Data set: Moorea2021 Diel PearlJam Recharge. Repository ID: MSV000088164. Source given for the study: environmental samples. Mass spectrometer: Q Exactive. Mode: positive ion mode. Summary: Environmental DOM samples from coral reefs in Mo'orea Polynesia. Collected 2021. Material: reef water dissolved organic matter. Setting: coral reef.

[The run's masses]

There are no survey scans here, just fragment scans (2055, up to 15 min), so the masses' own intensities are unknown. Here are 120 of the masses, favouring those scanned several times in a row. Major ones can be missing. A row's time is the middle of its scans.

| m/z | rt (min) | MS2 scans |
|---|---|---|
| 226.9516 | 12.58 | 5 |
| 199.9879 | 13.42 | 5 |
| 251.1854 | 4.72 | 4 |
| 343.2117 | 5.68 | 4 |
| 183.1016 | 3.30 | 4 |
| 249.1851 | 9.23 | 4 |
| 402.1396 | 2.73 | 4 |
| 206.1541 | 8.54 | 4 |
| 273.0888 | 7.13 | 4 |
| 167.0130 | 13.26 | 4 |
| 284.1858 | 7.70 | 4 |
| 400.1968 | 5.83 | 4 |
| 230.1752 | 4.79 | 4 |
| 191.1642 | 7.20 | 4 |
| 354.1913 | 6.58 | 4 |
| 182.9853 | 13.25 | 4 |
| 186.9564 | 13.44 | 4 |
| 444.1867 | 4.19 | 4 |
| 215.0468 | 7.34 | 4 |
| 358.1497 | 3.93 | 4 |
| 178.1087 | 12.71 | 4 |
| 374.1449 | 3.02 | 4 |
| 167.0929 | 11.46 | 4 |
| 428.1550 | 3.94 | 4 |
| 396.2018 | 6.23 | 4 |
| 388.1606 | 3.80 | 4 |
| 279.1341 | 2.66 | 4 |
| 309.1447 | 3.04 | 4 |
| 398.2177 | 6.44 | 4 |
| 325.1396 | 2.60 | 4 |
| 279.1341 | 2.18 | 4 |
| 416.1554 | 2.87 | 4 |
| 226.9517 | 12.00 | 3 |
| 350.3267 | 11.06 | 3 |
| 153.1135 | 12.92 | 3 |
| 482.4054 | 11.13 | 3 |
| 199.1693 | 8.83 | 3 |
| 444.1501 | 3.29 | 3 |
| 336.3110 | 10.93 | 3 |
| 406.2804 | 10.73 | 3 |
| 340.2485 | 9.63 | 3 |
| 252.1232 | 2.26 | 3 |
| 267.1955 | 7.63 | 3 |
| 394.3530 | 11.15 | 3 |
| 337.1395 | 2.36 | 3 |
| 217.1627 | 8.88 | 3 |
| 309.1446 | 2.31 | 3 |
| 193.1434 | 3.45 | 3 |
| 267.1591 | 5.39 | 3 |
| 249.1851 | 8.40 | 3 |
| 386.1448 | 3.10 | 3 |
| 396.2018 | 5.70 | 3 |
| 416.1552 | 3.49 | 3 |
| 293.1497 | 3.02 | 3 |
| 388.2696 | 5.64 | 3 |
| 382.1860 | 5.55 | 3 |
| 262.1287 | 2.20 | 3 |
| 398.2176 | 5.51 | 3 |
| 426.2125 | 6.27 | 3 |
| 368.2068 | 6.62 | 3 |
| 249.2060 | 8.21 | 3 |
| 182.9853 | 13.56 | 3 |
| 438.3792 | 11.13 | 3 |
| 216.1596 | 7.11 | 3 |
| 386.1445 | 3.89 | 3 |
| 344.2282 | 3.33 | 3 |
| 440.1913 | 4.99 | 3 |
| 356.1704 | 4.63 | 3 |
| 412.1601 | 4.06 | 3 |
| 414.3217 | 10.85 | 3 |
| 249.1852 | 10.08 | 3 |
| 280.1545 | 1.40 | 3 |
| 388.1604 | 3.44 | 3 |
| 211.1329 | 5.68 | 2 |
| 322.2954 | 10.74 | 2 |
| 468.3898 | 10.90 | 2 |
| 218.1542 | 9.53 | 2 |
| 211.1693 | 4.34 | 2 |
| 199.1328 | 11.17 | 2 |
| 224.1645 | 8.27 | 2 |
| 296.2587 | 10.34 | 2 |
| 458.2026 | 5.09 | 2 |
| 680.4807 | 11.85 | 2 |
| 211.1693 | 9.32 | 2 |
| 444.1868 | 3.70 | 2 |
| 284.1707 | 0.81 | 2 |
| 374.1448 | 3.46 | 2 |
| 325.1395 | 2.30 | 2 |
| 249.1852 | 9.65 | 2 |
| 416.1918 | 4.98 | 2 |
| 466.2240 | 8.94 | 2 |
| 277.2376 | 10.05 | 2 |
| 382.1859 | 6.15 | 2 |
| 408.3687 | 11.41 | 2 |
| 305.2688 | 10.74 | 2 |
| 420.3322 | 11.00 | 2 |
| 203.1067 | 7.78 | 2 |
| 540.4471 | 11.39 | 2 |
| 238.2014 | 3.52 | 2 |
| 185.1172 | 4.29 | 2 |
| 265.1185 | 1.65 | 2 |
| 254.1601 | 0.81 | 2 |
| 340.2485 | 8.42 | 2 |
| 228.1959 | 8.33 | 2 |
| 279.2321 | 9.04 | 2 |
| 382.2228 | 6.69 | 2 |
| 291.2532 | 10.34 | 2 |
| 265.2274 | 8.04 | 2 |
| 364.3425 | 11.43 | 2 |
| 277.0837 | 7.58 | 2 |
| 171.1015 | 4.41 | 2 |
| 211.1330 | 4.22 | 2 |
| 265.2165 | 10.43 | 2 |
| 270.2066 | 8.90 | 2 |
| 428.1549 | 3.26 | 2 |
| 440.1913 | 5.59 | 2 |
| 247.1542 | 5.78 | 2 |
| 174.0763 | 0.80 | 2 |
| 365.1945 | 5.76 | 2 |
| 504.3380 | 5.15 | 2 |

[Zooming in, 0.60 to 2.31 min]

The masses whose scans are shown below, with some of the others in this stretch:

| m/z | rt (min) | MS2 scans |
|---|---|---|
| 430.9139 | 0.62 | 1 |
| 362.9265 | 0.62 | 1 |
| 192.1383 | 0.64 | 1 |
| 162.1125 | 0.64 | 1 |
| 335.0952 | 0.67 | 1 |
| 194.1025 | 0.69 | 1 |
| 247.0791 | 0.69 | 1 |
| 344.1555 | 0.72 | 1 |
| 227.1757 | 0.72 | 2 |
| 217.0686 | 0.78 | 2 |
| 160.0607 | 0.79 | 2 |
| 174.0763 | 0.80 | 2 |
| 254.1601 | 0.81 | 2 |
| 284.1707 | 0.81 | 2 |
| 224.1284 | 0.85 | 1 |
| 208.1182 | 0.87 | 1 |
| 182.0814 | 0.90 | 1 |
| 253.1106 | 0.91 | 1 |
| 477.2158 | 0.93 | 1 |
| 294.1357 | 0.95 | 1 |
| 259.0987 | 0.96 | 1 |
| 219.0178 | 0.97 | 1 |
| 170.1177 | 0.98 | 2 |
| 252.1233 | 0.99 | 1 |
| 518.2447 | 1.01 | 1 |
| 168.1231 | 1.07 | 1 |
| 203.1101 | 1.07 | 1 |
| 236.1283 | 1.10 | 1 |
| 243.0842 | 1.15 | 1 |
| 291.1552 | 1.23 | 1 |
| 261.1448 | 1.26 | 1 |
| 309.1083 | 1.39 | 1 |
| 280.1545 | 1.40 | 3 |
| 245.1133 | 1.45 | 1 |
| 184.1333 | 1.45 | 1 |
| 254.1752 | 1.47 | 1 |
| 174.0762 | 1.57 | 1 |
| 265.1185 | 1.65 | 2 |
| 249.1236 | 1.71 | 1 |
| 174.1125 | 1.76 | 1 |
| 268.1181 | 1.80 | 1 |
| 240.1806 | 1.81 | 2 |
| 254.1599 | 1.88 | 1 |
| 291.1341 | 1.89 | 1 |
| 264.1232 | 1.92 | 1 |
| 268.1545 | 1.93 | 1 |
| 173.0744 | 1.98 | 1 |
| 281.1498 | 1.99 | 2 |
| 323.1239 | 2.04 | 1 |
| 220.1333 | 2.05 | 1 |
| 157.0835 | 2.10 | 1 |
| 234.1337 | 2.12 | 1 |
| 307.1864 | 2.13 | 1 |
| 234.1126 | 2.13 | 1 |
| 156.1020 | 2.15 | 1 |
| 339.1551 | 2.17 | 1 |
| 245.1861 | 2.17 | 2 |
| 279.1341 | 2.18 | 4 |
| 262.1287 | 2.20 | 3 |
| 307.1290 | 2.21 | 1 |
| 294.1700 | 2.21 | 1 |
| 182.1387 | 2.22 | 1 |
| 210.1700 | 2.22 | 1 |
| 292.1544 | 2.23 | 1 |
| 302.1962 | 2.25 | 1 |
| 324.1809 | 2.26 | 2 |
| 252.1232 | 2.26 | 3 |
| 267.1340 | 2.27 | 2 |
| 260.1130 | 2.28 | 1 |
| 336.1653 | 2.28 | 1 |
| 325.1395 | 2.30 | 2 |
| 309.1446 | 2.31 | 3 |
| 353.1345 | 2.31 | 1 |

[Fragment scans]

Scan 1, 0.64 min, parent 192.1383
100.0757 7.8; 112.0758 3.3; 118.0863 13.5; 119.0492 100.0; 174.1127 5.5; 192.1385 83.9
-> Ion formula C12H18NO+; adduct and structure open. Confidence 1.00.
Peak assignments:
192.1385 C12H18NO+ (precursor)
119.0492 C8H7O+ loss of C4H11N
100.0757 C5H10NO+ loss of C7H8

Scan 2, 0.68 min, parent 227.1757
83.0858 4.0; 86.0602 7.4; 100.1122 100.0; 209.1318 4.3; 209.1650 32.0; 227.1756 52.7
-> Ion formula C12H23N2O2+; adduct and structure open. Confidence 1.00.
Peak assignments:
227.1756 C12H23N2O2+ (precursor)
209.1650 C12H21N2O+ loss of H2O
100.1122 C6H14N+
86.0602 C4H8NO+
83.0858 C6H11+

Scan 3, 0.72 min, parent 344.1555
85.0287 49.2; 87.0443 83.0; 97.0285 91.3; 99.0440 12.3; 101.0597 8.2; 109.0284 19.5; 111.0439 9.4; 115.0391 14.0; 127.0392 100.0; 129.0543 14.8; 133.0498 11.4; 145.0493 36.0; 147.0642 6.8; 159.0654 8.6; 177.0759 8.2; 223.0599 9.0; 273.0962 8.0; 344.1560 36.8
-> C12H26NO10+; most likely C12H22O10 as [M+NH4]+. No structure assigned. Confidence 0.99. Class: Organooxygen compounds.
Peak assignments:
344.1560 C12H26NO10+ (precursor)
177.0759 C7H13O5+
159.0654 C7H11O4+
145.0493 C6H9O4+
133.0498 C5H9O4+
129.0543 C6H9O3+
127.0392 C6H7O3+
115.0391 C5H7O3+
111.0439 C6H7O2+
109.0284 C6H5O2+
101.0597 C5H9O2+
99.0440 C5H7O2+
97.0285 C5H5O2+
87.0443 C4H7O2+
85.0287 C4H5O2+

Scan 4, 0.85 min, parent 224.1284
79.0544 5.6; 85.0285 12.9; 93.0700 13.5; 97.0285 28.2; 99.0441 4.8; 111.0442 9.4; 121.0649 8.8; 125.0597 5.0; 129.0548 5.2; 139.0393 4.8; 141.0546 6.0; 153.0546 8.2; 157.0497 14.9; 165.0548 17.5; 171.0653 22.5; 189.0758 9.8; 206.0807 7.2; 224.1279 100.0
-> Ion formula C12H18NO3+; adduct and structure open. Confidence 0.91.
Peak assignments:
224.1279 C12H18NO3+ (precursor)
165.0548 C9H9O3+ loss of C3H9N
153.0546 C8H9O3+ loss of C4H9N
141.0546 C7H9O3+ loss of C5H9N
139.0393 C7H7O3+ loss of C5H11N
129.0548 C6H9O3+ loss of C6H9N
125.0597 C7H9O2+ loss of C5H9NO
121.0649 C8H9O+
111.0442 C6H7O2+
99.0441 C5H7O2+
97.0285 C5H5O2+
93.0700 C7H9+
85.0285 C4H5O2+
79.0544 C6H7+

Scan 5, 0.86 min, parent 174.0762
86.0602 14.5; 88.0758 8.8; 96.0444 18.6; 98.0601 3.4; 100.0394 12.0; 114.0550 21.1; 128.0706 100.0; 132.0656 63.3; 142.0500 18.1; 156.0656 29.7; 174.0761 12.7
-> C7H12NO4+; most likely C7H11NO4 as [M+H]+. No structure assigned. Confidence 1.00. Class: Carboxylic acids and derivatives.
Peak assignments:
174.0761 C7H12NO4+ (precursor)
156.0656 C7H10NO3+ loss of H2O
142.0500 C6H8NO3+ loss of CH4O
132.0656 C5H10NO3+ loss of C2H2O
128.0706 C6H10NO2+ loss of CH2O2
114.0550 C5H8NO2+ loss of C2H4O2
100.0394 C4H6NO2+ loss of C3H6O2
96.0444 C5H6NO+ loss of C2H6O3
88.0758 C4H10NO+ loss of C3H2O3
86.0602 C4H8NO+ loss of C3H4O3

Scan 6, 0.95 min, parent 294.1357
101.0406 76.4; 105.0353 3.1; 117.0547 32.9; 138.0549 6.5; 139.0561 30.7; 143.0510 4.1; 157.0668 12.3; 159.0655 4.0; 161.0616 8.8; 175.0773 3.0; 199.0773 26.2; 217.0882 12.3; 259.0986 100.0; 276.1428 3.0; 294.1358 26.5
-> Losses from the precursor: H2O + NH3 to 259.0986. Fragments with one fitting formula: 117.0547 C5H9O3+.

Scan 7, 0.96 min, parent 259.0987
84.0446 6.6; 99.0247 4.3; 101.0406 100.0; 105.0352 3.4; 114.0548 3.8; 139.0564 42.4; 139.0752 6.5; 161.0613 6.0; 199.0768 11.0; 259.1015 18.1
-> Losses from the precursor: C2H4O2 to 199.0768.

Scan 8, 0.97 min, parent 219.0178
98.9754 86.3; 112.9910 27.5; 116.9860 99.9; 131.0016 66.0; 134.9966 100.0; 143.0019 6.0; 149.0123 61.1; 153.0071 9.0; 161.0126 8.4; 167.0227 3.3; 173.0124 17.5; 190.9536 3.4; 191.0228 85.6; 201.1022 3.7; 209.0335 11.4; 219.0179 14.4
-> Reads as calcium adduct ion (CaC6H11O6+). Confidence 0.94.

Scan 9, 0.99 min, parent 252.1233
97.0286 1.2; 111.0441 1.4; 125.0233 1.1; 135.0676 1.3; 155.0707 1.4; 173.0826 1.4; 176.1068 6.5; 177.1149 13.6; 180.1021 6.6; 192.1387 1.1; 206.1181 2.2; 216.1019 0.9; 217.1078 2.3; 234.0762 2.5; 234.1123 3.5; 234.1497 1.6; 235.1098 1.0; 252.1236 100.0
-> Ion formula C13H18NO4+; adduct and structure open. Confidence 1.00.
Peak assignments:
252.1236 C13H18NO4+ (precursor)
234.1123 C13H16NO3+ loss of H2O
216.1019 C13H14NO2+ loss of 2 H2O
206.1181 C12H16NO2+ loss of CH2O2
180.1021 C10H14NO2+ loss of C3H4O2
177.1149 C11H15NO+•
176.1068 C11H14NO+ loss of C2H4O3
155.0707 C8H11O3+ loss of C5H7NO
125.0233 C6H5O3+
111.0441 C6H7O2+
97.0286 C5H5O2+
Candidates for C13H17NO4 [M+H]+, with the chance of each:
2,3-dihydroxy-3-(4-pyrrolidin-1-ylphenyl)propanoic acid, O=C(O)C(O)C(O)c1ccc(N2CCCC2)cc1: 0.12
other: 0.88

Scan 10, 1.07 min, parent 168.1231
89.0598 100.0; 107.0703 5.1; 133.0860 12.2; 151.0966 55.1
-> Likely Triethylene glycol, OCCOCCOCCO (C6H14O4, [M+NH4]+). Confidence 0.81. Class: Organooxygen compounds.
Peak assignments:
151.0966 C6H15O4+ loss of NH3
133.0860 C6H13O3+ loss of H2O + NH3
107.0703 C4H11O3+ (*OCCOCCO)
89.0598 C4H9O2+ (*CCOCCO)
Candidates for C6H14O4 [M+NH4]+, with the chance of each:
Triethylene glycol, OCCOCCOCCO: 0.81
other: 0.19

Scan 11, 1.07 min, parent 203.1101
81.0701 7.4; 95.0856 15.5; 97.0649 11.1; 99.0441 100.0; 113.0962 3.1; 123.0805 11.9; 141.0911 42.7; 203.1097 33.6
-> Ion formula probably C10H19O2S+. Confidence 0.82.
Peak assignments:
203.1097 C10H19O2S+ (precursor)
141.0911 C8H13O2+ loss of C2H6S
123.0805 C8H11O+
99.0441 C5H7O2+
97.0649 C6H9O+
95.0856 C7H11+
81.0701 C6H9+

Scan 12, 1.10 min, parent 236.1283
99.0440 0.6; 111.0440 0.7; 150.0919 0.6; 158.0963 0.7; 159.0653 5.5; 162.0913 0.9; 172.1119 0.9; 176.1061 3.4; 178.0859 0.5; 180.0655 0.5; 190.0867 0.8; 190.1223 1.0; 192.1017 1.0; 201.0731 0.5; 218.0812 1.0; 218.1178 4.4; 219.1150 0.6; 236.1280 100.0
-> Ion formula C13H18NO3+; adduct and structure open. Confidence 0.99.
Peak assignments:
236.1280 C13H18NO3+ (precursor)
218.1178 C13H16NO2+ loss of H2O
192.1017 C11H14NO2+ loss of C2H4O
190.1223 C12H16NO+ loss of CH2O2
190.0867 C11H12NO2+ loss of C2H6O
180.0655 C9H10NO3+ loss of C4H8
178.0859 C10H12NO2+ loss of C3H6O
172.1119 C12H14N+ loss of CH2O2 + H2O
162.0913 C10H12NO+ loss of C3H6O2
158.0963 C11H12N+ loss of C2H6O3
150.0919 C9H12NO+ loss of C4H6O2
111.0440 C6H7O2+
99.0440 C5H7O2+

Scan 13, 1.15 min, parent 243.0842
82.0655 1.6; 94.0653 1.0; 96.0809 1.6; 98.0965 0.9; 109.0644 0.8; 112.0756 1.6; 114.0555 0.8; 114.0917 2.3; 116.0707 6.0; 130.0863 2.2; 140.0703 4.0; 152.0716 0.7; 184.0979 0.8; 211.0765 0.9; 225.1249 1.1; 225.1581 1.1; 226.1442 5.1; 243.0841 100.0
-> Ion formula probably C9H16NaO6+. Another ion of the same compound would help confirm this.

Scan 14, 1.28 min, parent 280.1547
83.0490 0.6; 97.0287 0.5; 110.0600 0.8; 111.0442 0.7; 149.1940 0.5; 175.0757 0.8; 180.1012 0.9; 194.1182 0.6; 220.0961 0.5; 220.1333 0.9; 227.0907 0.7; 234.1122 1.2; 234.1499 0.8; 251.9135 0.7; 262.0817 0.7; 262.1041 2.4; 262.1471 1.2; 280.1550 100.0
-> Ion formula probably C15H22NO4+. Confidence 0.72.
Peak assignments:
280.1550 C15H22NO4+ (precursor)
234.1499 C14H20NO2+ loss of CH2O2
234.1122 C13H16NO3+ loss of C2H6O
220.1333 C13H18NO2+ loss of C2H4O2
194.1182 C11H16NO2+ loss of C4H6O2
180.1012 C10H14NO2+
175.0757 C11H11O2+
111.0442 C6H7O2+
110.0600 C6H8NO+
97.0287 C5H5O2+
83.0490 C5H7O+

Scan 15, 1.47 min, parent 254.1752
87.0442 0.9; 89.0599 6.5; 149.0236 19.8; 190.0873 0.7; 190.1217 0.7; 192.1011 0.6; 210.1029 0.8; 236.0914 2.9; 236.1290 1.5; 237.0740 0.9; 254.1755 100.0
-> Ion formula probably C14H24NO3+. This scan alone may not settle the call.

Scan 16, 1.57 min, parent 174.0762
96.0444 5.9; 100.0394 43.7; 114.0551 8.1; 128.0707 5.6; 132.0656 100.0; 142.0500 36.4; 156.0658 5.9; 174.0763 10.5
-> C7H12NO4+; most likely C7H11NO4 as [M+H]+. No structure assigned. Confidence 0.89.
Peak assignments:
174.0763 C7H12NO4+ (precursor)
156.0658 C7H10NO3+ loss of H2O
142.0500 C6H8NO3+ loss of CH4O
132.0656 C5H10NO3+ loss of C2H2O
128.0707 C6H10NO2+ loss of CH2O2
114.0551 C5H8NO2+ loss of C2H4O2
100.0394 C4H6NO2+ loss of C3H6O2
96.0444 C5H6NO+ loss of C2H6O3

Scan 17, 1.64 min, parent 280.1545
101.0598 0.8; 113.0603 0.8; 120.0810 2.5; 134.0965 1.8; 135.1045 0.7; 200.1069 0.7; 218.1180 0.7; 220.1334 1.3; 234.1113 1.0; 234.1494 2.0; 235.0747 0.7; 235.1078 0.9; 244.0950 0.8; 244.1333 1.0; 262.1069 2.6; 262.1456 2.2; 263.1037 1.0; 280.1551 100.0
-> Ion formula probably C15H22NO4+. Confidence 0.85.
Peak assignments:
280.1551 C15H22NO4+ (precursor)
244.1333 C15H18NO2+ loss of 2 H2O
234.1494 C14H20NO2+ loss of CH2O2
220.1334 C13H18NO2+ loss of C2H4O2
218.1180 C13H16NO2+ loss of C2H6O2
200.1069 C13H14NO+
135.1045 C9H13N+•
134.0965 C9H12N+
120.0810 C8H10N+
113.0603 C6H9O2+
101.0598 C5H9O2+

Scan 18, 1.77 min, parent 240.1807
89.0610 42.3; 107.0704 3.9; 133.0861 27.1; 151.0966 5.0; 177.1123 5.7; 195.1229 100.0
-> Likely 3,6,9,12-Tetraoxatetradecan-1-ol, CCOCCOCCOCCOCCO (C10H22O5, [M+NH4]+). Confidence 0.73. Class: Organooxygen compounds.
Peak assignments:
195.1229 C8H19O5+ loss of C2H7N
177.1123 C8H17O4+
151.0966 C6H15O4+ (*OCCOCCOCCO)
Candidates for C10H22O5 [M+NH4]+, with the chance of each:
3,6,9,12-Tetraoxatetradecan-1-ol, CCOCCOCCOCCOCCO: 0.73
other: 0.27

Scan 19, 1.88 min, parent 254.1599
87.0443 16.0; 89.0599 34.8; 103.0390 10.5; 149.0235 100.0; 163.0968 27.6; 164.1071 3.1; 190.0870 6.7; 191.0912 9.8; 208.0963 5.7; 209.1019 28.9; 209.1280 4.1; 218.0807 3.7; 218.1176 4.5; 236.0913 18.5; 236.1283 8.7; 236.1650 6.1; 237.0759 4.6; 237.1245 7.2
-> Ion formula probably C10H24NO6+.

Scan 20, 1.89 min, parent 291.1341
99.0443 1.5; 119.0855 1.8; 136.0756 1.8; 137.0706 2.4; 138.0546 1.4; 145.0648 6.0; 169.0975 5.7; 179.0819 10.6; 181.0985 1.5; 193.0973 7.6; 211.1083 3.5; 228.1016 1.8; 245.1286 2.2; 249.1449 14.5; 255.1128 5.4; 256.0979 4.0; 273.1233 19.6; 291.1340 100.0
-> C15H19N2O4+; most likely C15H18N2O4 as [M+H]+. No structure assigned. Confidence 0.72.
Peak assignments:
291.1340 C15H19N2O4+ (precursor)
273.1233 C15H17N2O3+ loss of H2O
256.0979 C15H14NO3+ loss of H2O + NH3
255.1128 C15H15N2O2+ loss of 2 H2O
245.1286 C14H17N2O2+ loss of CH2O2
228.1016 C14H14NO2+ loss of CH5NO2
211.1083 C10H15N2O3+ loss of C5H4O
193.0973 C10H13N2O2+ loss of C5H6O2
179.0819 C9H11N2O2+
169.0975 C8H13N2O2+
145.0648 C10H9O+
138.0546 C7H8NO2+
137.0706 C7H9N2O+
136.0756 C8H10NO+
119.0855 C9H11+
99.0443 C5H7O2+

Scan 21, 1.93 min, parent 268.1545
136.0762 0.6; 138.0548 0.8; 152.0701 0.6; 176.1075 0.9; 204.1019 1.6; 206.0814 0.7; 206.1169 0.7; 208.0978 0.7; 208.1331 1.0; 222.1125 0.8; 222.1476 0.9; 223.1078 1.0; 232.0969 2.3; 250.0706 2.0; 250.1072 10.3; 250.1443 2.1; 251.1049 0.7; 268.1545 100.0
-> Ion formula C14H22NO4+; adduct and structure open.

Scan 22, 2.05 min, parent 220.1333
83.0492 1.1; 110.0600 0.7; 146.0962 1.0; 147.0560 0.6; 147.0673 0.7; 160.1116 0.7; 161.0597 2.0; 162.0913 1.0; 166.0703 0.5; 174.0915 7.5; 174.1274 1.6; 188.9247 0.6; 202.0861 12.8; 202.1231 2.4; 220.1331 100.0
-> Ion formula C13H18NO2+; adduct and structure open. Confidence 1.00.
Peak assignments:
220.1331 C13H18NO2+ (precursor)
202.1231 C13H16NO+ loss of H2O
174.1274 C12H16N+ loss of CH2O2
174.0915 C11H12NO+ loss of C2H6O
162.0913 C10H12NO+ loss of C3H6O
161.0597 C10H9O2+ loss of C3H9N
160.1116 C11H14N+ loss of C2H4O2
146.0962 C10H12N+ loss of C3H6O2
110.0600 C6H8NO+
83.0492 C5H7O+

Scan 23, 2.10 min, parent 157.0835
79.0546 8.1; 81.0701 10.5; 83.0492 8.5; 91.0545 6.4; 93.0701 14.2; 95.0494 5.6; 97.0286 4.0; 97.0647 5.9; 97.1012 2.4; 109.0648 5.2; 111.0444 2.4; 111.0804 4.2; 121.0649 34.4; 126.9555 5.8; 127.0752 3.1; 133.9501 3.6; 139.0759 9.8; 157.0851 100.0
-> Ion formula C6H14NaO3+; adduct and structure open. Another ion of the same compound would help confirm this.

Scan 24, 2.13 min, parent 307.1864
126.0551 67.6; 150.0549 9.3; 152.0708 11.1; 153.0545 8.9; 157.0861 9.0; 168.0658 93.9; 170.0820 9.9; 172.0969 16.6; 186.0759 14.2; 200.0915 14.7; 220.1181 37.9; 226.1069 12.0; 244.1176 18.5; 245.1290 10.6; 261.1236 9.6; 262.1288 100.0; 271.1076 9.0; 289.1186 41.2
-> Losses from the precursor: C2H7N to 262.1288. Fragments with one fitting formula: 172.0969 C8H14NO3+, 157.0861 C8H13O3+.

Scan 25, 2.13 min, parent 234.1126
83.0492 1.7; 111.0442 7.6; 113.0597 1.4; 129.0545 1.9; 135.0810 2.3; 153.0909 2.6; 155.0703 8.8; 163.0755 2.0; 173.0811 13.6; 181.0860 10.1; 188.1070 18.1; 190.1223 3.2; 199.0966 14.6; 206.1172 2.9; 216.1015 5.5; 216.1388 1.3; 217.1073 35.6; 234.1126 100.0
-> Ion formula probably C13H16NO3+.

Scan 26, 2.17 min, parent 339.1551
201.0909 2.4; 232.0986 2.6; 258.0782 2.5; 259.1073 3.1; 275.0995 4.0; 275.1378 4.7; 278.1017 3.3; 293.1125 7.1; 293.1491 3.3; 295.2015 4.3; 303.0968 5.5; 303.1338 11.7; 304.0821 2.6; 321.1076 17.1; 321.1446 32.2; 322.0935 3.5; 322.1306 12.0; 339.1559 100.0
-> Ion formula probably C16H23N2O6+. This spectrum alone may not be enough to confirm it.

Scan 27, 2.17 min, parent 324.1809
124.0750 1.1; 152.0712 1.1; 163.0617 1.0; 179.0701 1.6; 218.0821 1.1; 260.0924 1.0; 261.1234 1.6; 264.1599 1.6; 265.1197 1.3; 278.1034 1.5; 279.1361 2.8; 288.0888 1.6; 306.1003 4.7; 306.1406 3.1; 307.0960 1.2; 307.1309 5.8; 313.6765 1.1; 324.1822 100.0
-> Ion formula probably C17H26NO5+.

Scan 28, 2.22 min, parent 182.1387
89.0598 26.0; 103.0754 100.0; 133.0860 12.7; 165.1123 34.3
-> Likely Triethylene glycol monomethyl ether, COCCOCCOCCO (C7H16O4, [M+NH4]+). Confidence 0.80. Class: Organooxygen compounds.
Peak assignments:
165.1123 C7H17O4+ loss of NH3
133.0860 C6H13O3+
103.0754 C5H11O2+ (*CCOCCOC)
89.0598 C4H9O2+
Candidates for C7H16O4 [M+NH4]+, with the chance of each:
Triethylene glycol monomethyl ether, COCCOCCOCCO: 0.80
other: 0.20

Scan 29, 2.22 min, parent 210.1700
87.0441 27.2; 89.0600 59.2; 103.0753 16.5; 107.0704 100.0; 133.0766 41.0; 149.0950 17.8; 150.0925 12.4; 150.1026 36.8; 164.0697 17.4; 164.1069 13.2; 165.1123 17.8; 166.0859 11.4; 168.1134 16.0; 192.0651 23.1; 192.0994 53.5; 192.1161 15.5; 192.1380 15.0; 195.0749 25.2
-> Losses from the precursor: C2H7N to 165.1123. Fragments with one fitting formula: 165.1123 C7H17O4+, 150.1026 C8H12N3+, 107.0704 C4H11O3+.

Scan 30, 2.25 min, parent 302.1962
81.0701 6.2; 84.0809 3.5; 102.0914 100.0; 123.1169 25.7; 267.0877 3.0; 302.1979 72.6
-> [M+H]+ of C15H27NO5; best candidate, uncertain: CC1(C)CC(OC(=O)CCC(=O)O)CC(C)(C)N1CCO. Confidence 0.65.
Peak assignments:
302.1979 C15H28NO5+ (precursor)
123.1169 C9H15+
102.0914 C5H12NO+
81.0701 C6H9+
Candidates for C15H27NO5 [M+H]+, with the chance of each:
CC1(C)CC(OC(=O)CCC(=O)O)CC(C)(C)N1CCO: 0.65
CC1(C)CC(O)CC(C)(C)N1CCOC(=O)CCC(=O)O: 0.05
CCON1C(C)(C)CC(OC(=O)CCC(=O)O)CC1(C)C: 0.04
CC(O)N1C(C)(C)CC(OC(=O)CCC(=O)O)CC1(C)C: 0.03
other: 0.23

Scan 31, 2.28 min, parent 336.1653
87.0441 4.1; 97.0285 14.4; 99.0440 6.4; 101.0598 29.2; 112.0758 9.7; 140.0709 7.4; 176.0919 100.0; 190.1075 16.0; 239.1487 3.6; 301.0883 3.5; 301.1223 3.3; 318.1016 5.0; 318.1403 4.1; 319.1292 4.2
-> Ion formula probably C14H26NO8+. Confidence 0.65.
Peak assignments:
190.1075 C8H16NO4+
176.0919 C7H14NO4+
140.0709 C7H10NO2+
112.0758 C6H10NO+
101.0598 C5H9O2+
99.0440 C5H7O2+
97.0285 C5H5O2+
87.0441 C4H7O2+

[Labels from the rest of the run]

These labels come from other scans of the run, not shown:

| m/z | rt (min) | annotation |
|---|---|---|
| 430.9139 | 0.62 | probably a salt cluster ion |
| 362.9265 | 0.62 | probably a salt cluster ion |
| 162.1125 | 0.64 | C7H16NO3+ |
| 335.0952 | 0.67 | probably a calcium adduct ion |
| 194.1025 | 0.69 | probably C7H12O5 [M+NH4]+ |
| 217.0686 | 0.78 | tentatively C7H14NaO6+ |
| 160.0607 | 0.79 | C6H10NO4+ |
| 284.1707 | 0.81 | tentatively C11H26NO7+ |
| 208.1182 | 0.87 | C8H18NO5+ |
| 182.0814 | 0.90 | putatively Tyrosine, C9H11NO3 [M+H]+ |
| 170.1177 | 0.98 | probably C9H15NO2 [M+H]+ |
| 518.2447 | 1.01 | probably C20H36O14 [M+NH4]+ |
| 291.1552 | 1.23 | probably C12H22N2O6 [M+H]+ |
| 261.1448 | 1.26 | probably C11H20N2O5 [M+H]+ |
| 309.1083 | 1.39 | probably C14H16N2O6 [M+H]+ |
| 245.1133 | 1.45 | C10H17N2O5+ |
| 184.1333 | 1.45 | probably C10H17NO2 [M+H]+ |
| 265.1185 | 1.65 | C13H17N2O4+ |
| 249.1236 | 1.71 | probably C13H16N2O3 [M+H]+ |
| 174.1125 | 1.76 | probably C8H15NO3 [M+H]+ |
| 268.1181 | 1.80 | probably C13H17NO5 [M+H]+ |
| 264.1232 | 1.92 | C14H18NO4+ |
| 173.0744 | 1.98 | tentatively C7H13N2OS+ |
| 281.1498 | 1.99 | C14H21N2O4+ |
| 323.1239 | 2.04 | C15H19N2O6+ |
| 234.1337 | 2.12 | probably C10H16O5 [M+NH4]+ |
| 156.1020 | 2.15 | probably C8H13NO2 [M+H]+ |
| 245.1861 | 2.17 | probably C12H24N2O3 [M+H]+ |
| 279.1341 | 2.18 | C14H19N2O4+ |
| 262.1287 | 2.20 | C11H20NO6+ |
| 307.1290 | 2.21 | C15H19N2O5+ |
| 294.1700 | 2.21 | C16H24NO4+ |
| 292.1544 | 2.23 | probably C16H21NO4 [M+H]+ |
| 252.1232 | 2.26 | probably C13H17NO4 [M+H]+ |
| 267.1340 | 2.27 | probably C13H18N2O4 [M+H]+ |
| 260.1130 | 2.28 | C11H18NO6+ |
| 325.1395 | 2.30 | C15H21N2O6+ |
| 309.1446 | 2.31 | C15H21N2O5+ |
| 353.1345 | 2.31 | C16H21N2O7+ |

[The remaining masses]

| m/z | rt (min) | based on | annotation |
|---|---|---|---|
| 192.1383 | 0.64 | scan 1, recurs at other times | C12H18NO+ (perhaps background, or a peak's tail) |
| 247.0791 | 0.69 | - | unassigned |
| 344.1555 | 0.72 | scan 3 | probably C12H22O10 [M+NH4]+ |
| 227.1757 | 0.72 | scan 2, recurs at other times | C12H23N2O2+ (perhaps background, or a peak's tail) |
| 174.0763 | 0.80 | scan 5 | probably C7H11NO4 [M+H]+ |
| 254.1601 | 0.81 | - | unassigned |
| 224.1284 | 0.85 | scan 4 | C12H18NO3+ |
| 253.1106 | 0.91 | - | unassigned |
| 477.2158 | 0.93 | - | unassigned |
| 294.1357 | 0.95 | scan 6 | unassigned |
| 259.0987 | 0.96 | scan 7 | unassigned |
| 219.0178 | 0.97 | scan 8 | probably a calcium adduct ion |
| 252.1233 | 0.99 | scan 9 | C13H18NO4+ |
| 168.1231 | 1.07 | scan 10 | likely Triethylene glycol, C6H14O4 [M+NH4]+, usually a lab contaminant |
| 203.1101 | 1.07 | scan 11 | tentatively C10H19O2S+ |
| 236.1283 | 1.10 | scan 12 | C13H18NO3+ |
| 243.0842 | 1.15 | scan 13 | tentatively C9H16NaO6+ |
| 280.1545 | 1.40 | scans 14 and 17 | tentatively C15H22NO4+ |
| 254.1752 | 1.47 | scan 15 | tentatively C14H24NO3+ |
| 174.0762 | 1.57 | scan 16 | probably C7H11NO4 [M+H]+ |
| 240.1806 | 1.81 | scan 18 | likely 3,6,9,12-Tetraoxatetradecan-1-ol, C10H22O5 [M+NH4]+, usually a lab contaminant |
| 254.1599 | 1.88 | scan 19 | tentatively C10H24NO6+ |
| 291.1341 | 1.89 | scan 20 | probably C15H18N2O4 [M+H]+ |
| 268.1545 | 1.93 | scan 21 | probably C14H22NO4+ |
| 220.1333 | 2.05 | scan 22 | C13H18NO2+ |
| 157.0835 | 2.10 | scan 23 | probably C6H14NaO3+ |
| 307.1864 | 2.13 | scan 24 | unassigned |
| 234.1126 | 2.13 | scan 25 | tentatively C13H16NO3+ |
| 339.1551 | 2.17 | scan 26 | tentatively C16H23N2O6+ |
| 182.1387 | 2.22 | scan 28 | likely Triethylene glycol monomethyl ether, C7H16O4 [M+NH4]+, usually a lab contaminant |
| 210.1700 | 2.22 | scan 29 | unassigned |
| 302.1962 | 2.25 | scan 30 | tentatively CC1(C)CC(OC(=O)CCC(=O)O)CC(C)(C)N1CCO, C15H27NO5 [M+H]+, usually a lab contaminant |
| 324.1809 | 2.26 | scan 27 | tentatively C17H26NO5+ |
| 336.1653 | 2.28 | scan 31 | tentatively C14H26NO8+ |